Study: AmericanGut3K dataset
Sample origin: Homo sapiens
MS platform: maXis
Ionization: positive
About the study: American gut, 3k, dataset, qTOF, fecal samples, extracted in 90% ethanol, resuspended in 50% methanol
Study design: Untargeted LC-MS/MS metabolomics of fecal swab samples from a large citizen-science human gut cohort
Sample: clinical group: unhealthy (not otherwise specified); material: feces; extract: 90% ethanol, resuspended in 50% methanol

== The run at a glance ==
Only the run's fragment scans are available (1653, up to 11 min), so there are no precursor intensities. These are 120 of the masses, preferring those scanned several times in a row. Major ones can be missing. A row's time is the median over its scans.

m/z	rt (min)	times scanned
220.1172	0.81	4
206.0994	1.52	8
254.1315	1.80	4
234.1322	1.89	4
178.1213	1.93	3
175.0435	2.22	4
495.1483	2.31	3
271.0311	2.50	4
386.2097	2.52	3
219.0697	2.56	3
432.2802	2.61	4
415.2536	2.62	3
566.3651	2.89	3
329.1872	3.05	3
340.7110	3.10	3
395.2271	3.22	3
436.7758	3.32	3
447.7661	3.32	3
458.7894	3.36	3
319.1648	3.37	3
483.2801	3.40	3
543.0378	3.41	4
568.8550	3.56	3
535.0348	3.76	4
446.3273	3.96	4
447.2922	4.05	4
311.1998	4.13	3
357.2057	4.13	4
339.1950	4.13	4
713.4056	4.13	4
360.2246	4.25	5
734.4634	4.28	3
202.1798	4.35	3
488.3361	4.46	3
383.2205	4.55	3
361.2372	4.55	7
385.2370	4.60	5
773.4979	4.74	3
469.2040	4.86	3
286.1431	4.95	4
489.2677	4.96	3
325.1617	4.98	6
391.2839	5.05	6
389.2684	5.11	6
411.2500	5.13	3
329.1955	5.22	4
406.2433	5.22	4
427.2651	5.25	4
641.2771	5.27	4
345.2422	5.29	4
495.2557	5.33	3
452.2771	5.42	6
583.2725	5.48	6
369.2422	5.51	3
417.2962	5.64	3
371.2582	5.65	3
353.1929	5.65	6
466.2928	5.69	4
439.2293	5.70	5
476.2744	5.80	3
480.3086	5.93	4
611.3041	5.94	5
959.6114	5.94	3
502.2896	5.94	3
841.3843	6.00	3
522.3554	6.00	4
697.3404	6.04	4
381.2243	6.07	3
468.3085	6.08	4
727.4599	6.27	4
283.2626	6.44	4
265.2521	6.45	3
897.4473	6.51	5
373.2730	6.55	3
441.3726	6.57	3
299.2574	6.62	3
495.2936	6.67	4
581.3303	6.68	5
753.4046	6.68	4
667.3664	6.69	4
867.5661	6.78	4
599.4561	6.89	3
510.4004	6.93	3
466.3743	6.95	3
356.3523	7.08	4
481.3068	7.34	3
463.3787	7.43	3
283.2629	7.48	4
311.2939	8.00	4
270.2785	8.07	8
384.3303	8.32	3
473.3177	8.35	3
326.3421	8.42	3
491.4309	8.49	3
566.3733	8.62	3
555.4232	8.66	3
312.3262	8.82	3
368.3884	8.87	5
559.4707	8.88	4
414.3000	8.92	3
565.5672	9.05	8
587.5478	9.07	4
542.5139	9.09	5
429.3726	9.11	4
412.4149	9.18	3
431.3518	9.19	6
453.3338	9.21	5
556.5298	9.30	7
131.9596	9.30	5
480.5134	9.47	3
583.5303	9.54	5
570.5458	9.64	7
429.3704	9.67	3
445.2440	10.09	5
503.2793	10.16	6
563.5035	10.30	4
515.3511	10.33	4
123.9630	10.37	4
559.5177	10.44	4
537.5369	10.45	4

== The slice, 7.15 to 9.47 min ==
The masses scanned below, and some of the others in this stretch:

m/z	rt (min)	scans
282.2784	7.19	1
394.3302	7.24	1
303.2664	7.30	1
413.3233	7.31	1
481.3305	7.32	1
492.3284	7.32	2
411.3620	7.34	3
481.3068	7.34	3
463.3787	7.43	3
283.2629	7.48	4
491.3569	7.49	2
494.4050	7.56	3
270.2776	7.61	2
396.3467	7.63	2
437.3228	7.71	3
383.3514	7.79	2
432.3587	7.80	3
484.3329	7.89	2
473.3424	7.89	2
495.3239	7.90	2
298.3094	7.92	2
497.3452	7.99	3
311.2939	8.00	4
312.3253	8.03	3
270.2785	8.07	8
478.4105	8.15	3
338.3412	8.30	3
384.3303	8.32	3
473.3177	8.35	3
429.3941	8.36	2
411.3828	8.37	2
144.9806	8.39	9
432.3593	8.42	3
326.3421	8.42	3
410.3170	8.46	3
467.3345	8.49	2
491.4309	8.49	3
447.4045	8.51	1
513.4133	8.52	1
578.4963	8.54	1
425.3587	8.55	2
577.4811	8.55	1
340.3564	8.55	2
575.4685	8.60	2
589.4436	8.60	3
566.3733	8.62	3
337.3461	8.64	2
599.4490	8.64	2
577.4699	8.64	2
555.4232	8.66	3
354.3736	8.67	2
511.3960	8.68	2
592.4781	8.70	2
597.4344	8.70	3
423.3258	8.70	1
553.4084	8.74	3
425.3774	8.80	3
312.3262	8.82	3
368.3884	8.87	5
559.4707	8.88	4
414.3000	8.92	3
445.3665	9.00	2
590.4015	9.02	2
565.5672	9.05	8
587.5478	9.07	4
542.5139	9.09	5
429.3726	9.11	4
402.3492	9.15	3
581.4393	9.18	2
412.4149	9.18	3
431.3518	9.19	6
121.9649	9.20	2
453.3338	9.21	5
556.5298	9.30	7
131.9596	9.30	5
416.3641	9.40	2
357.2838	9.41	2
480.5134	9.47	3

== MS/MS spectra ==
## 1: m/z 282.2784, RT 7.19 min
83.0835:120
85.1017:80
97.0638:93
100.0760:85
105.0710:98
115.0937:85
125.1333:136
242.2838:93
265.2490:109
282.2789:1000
Best ion formula, uncertain: C18H36NO+.

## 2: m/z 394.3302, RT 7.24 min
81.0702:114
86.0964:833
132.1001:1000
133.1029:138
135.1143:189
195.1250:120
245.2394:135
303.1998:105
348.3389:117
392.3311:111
A weak lead: FA 18:2 amide of leucine, C24H43NO3, [M+H]+.
Assigned peaks: 132.1001 C6H14NO2+ | 86.0964 C5H12N+ | 81.0702 C6H9+

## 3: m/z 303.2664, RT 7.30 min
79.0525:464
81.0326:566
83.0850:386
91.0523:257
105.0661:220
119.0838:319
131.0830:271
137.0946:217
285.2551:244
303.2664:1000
C21H35O+; most likely C21H34O as [M+H]+. No structure assigned. This scan alone may not settle the call.
Assigned peaks: 303.2664 C21H35O+ (precursor) | 285.2551 C21H33+ | 137.0946 C9H13O+ | 119.0838 C9H11+ | 83.0850 C6H11+ | 81.0326 C5H5O+ | 79.0525 C6H7+
Candidates for C21H34O [M+H]+, with the chance of each: 0.25 2-[(8Z,11Z)-heptadeca-8,11-dienyl]furan, CCCCCC=CCC=CCCCCCCCc1ccco1 | 0.75 something else

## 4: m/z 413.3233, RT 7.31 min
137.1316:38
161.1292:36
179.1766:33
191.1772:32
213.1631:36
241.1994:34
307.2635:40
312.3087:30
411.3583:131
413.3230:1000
Best ion formula, uncertain: C24H45O5+. This scan alone may not settle the call.

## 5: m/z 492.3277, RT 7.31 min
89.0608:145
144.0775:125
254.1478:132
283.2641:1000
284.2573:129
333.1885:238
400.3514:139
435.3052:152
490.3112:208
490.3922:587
Best ion formula, uncertain: C28H46NO6+. This scan alone may not settle the call.

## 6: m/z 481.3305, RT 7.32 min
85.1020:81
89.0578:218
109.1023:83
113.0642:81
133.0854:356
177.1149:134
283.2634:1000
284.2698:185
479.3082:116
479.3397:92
Best ion formula, uncertain: C29H46NaO4+. Another ion of the same compound would help confirm this.
Assigned peaks: 283.2634 C18H35O2+ | 85.1020 C6H13+

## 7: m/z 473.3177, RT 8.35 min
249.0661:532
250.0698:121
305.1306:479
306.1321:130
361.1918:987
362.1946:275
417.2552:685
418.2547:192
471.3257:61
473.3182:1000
C29H46O3P+; most likely C29H45O3P as [M+H]+. No structure assigned. Likely class: Benzene and substituted derivatives.
Assigned peaks: 473.3182 C29H46O3P+ (precursor) | 417.2552 C25H38O3P+ | 361.1918 C21H30O3P+ | 305.1306 C17H22O3P+ | 249.0661 C13H14O3P+
Candidates for C29H45O3P [M+H]+, with the chance of each: 0.25 CC(C)(C)c1ccc(OP(C)(=O)Oc2ccc(C(C)(C)C)cc2C(C)(C)C)c(C(C)(C)C)c1 | 0.14 bis(2,4-ditert-butylphenyl) methyl phosphite, COP(Oc1ccc(C(C)(C)C)cc1C(C)(C)C)Oc1ccc(C(C)(C)C)cc1C(C)(C)C | 0.11 Cc1cc(C(C)(C)C)c(OP(O)Oc2ccc(C(C)(C)C)cc2C(C)(C)C)c(C(C)(C)C)c1 | 0.50 something else

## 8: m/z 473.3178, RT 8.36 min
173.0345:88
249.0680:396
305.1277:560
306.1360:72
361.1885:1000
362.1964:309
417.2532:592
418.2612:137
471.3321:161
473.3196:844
C29H46O3P+; most likely C29H45O3P as [M+H]+. No structure assigned. Likely class: Benzene and substituted derivatives.
Assigned peaks: 473.3196 C29H46O3P+ (precursor) | 417.2532 C25H38O3P+ | 361.1885 C21H30O3P+ | 305.1277 C17H22O3P+ | 173.0345 C7H10O3P+
Candidates for C29H45O3P [M+H]+, with the chance of each: 0.25 CC(C)(C)c1ccc(OP(C)(=O)Oc2ccc(C(C)(C)C)cc2C(C)(C)C)c(C(C)(C)C)c1 | 0.14 bis(2,4-ditert-butylphenyl) methyl phosphite, COP(Oc1ccc(C(C)(C)C)cc1C(C)(C)C)Oc1ccc(C(C)(C)C)cc1C(C)(C)C | 0.11 Cc1cc(C(C)(C)C)c(OP(O)Oc2ccc(C(C)(C)C)cc2C(C)(C)C)c(C(C)(C)C)c1 | 0.50 something else

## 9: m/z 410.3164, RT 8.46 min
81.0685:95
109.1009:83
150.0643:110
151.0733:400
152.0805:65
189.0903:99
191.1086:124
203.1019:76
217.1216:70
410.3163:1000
Low-mass fragments fit 109.1009 C8H13+.

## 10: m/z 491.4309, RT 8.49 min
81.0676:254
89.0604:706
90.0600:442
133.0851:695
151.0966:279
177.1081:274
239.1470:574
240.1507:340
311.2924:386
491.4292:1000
C28H59O6+; most likely C28H58O6 as [M+H]+. No structure assigned.

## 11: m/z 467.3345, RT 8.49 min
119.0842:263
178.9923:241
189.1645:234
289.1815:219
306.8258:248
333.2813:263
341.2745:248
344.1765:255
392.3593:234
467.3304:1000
Best ion formula, uncertain: C27H47O6+. This scan alone may not settle the call.

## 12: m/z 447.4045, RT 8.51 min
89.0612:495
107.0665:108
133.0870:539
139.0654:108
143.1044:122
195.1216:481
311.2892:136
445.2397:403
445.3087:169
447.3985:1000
Composition C26H55O5+; not identified further. This scan alone may not settle the call.

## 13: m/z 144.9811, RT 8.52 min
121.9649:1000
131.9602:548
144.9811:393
Likely inorganic or metal-containing ion.

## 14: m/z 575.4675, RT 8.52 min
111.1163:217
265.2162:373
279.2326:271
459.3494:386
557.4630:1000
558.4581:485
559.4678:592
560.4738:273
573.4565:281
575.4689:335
Best ion formula, uncertain: C36H63O5+. This scan alone may not settle the call.

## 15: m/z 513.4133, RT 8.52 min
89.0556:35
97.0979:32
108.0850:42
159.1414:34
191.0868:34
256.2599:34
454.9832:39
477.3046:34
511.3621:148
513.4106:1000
Comes out with scan 10, and together they fit one molecule, C28H58O6, as [M+H]+ there and [M+Na]+ here. That would make the ion C28H58NaO6+.

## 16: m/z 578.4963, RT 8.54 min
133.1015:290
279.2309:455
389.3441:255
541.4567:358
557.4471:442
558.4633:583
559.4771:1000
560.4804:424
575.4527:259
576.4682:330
Low-mass fragments fit 133.1015 C10H13+.

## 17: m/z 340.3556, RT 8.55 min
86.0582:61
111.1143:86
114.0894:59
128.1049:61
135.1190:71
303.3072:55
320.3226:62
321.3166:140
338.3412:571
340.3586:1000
Best ion formula, uncertain: C22H46NO+. This scan alone may not settle the call.

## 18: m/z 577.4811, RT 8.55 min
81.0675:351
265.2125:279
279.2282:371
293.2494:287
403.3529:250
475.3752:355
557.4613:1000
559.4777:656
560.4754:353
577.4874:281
Composition C36H65O5+; not identified further. This scan alone may not settle the call.

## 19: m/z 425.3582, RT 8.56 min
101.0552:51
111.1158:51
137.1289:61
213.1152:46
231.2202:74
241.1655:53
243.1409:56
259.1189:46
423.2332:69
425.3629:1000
Best ion formula, uncertain: C26H49O4+. This scan alone may not settle the call.

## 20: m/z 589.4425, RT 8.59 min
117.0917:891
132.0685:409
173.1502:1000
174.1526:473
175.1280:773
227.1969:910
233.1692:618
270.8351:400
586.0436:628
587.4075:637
Best ion formula, uncertain: C36H61O6+. This scan alone may not settle the call.

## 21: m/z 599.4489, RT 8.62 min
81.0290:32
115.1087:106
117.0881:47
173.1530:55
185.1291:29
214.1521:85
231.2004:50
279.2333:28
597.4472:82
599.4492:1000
Best ion formula, uncertain: C34H63O8+. This scan alone may not settle the call.

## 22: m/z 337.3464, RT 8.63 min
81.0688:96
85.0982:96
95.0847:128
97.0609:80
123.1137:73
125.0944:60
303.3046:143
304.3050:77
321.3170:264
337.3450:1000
Best ion formula, uncertain: C23H45O+.

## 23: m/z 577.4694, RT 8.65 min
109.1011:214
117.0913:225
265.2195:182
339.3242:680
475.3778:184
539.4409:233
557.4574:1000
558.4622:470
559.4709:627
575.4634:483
Best ion formula, uncertain: C32H65O8+. This scan alone may not settle the call. Some main peaks are unassigned, so the spectrum may be mixed.

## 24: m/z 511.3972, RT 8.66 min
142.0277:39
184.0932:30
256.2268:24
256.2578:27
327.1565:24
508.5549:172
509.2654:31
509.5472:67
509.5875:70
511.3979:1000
Best ion formula, uncertain: C28H56NaO6+. This scan alone may not settle the call.

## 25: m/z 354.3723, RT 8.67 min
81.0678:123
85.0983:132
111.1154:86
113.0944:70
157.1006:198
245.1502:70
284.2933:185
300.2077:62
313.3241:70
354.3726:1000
Best ion formula, uncertain: C23H48NO+.

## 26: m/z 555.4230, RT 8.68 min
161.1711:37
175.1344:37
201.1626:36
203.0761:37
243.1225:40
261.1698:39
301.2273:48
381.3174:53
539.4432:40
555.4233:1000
Composition C30H60NaO7+; not identified further. This scan alone may not settle the call.

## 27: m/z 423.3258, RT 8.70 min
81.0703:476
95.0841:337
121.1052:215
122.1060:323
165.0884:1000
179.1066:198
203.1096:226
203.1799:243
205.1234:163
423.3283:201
Composition C29H43O2+; not identified further. Some main peaks are unassigned, so the spectrum may be mixed.

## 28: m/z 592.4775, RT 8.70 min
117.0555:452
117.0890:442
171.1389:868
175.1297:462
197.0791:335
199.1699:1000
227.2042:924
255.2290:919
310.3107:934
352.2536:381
Best ion formula, uncertain: C32H66NO8+. This scan alone may not settle the call.

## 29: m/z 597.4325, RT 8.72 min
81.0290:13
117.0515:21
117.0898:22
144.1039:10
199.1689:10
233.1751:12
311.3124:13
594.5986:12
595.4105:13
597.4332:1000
Best ion formula, uncertain: C32H62NaO8+. Another ion of the same compound would help confirm this.

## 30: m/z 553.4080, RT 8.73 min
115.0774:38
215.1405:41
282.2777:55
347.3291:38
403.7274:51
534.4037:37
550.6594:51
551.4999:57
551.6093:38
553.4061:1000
Best ion formula, uncertain: C30H58NaO7+. Another ion of the same compound would help confirm this.

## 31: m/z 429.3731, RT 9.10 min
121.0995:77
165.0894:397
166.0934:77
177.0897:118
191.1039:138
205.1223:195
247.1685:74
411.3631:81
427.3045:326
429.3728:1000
Composition C29H49O2+; not identified further.
Assigned peaks: 429.3728 C29H49O2+ (precursor) | 411.3631 C29H47O+ | 247.1685 C16H23O2+ | 205.1223 C13H17O2+ | 177.0897 C11H13O2+ | 165.0894 C10H13O2+ | 121.0995 C9H13+

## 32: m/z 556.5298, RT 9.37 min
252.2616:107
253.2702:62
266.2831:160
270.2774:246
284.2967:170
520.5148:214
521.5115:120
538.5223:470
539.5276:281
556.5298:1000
Composition C34H70NO4+; not identified further. This scan alone may not settle the call.

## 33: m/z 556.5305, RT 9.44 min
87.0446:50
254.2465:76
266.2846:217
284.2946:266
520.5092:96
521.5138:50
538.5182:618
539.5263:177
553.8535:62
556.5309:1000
Likely the lipid Cer 34:0;O3 (C34H69NO4, [M+H]+).
Assigned peaks: 556.5309 C34H70NO4+ (precursor) | 538.5182 C34H68NO3+ | 520.5092 C34H66NO2+ | 284.2946 C18H38NO+ | 266.2846 C18H36N+ | 254.2465 C16H32NO+ | 87.0446 C4H7O2+

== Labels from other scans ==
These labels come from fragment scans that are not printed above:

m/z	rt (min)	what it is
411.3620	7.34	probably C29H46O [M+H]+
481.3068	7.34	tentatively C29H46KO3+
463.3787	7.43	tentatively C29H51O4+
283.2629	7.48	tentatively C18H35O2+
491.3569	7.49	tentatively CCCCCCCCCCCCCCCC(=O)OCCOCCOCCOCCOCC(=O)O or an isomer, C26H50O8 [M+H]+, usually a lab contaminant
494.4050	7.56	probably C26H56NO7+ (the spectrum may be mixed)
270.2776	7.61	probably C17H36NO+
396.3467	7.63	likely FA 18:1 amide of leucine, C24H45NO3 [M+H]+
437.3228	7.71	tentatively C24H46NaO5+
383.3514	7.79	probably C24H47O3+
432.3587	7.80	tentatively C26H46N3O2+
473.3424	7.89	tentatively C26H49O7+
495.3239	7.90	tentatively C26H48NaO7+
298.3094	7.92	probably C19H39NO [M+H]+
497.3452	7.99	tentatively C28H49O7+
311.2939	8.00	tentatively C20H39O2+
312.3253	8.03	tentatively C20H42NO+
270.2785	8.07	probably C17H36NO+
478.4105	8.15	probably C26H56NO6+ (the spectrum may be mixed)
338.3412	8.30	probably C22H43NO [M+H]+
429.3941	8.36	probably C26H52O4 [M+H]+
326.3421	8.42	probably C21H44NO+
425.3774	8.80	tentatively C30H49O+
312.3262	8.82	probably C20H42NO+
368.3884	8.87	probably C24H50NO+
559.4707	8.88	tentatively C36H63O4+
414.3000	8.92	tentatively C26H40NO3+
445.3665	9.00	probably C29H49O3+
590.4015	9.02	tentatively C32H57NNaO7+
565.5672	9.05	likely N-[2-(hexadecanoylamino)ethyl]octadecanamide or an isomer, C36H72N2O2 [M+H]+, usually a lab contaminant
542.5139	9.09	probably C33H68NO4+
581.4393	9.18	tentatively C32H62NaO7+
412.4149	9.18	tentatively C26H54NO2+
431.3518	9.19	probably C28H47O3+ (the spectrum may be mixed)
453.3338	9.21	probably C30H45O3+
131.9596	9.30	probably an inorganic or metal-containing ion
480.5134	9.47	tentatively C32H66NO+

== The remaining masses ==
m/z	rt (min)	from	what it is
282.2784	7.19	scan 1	tentatively C18H36NO+
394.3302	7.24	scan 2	tentatively FA 18:2 amide of leucine, C24H43NO3 [M+H]+
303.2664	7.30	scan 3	probably C21H34O [M+H]+
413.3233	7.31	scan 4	tentatively C24H45O5+
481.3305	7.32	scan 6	tentatively C29H46NaO4+
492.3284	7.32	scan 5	tentatively C28H46NO6+
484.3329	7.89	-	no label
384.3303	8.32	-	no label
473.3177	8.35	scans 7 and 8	probably C29H45O3P [M+H]+
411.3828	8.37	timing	probably [M+H-H2O]+ of the molecule that gives 429.3941 (C26H52O4)
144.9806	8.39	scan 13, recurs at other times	probably an inorganic or metal-containing ion (perhaps background, or a peak's tail)
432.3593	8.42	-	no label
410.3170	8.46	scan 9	no label
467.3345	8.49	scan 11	tentatively C27H47O6+
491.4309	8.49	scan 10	probably C28H58O6 [M+H]+
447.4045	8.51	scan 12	probably C26H55O5+
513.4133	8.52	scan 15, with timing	probably [M+Na]+ of the molecule that gives 491.4309 (C28H58O6)
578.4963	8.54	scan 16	no label
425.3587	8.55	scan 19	tentatively C26H49O4+
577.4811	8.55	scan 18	probably C36H65O5+
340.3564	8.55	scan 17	tentatively C22H46NO+
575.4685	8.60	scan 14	tentatively C36H63O5+
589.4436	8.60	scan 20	tentatively C36H61O6+
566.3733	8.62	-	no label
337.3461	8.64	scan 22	tentatively C23H45O+
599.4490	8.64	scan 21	tentatively C34H63O8+
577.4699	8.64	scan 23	tentatively C32H65O8+ (the spectrum may be mixed)
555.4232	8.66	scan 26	probably C30H60NaO7+
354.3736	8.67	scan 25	tentatively C23H48NO+
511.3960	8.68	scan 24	tentatively C28H56NaO6+
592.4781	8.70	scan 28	tentatively C32H66NO8+
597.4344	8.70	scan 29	tentatively C32H62NaO8+
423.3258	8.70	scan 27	probably C29H43O2+ (the spectrum may be mixed)
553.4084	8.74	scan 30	tentatively C30H58NaO7+
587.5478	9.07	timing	probably [M+Na]+ of the molecule that gives 565.5672 (likely N-[2-(hexadecanoylamino)ethyl]octadecanamide or an isomer), usually a lab contaminant
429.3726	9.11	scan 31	C29H49O2+
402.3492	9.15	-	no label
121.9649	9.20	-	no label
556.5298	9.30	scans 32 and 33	likely Cer 34:0;O3, C34H69NO4 [M+H]+
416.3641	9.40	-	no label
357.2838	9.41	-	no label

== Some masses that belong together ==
- At 8.36 min, 2 masses probably come from one molecule, C26H52O4: 429.3941 [M+H]+ and 411.3828 [M+H-H2O]+.
- At 8.49 min, 2 masses probably come from one molecule, C28H58O6: 491.4309 [M+H]+ and 513.4133 [M+Na]+.
- At 9.05 min, 2 masses probably come from one molecule, likely N-[2-(hexadecanoylamino)ethyl]octadecanamide or an isomer (C36H72N2O2), usually a lab contaminant: 565.5672 [M+H]+ and 587.5478 [M+Na]+.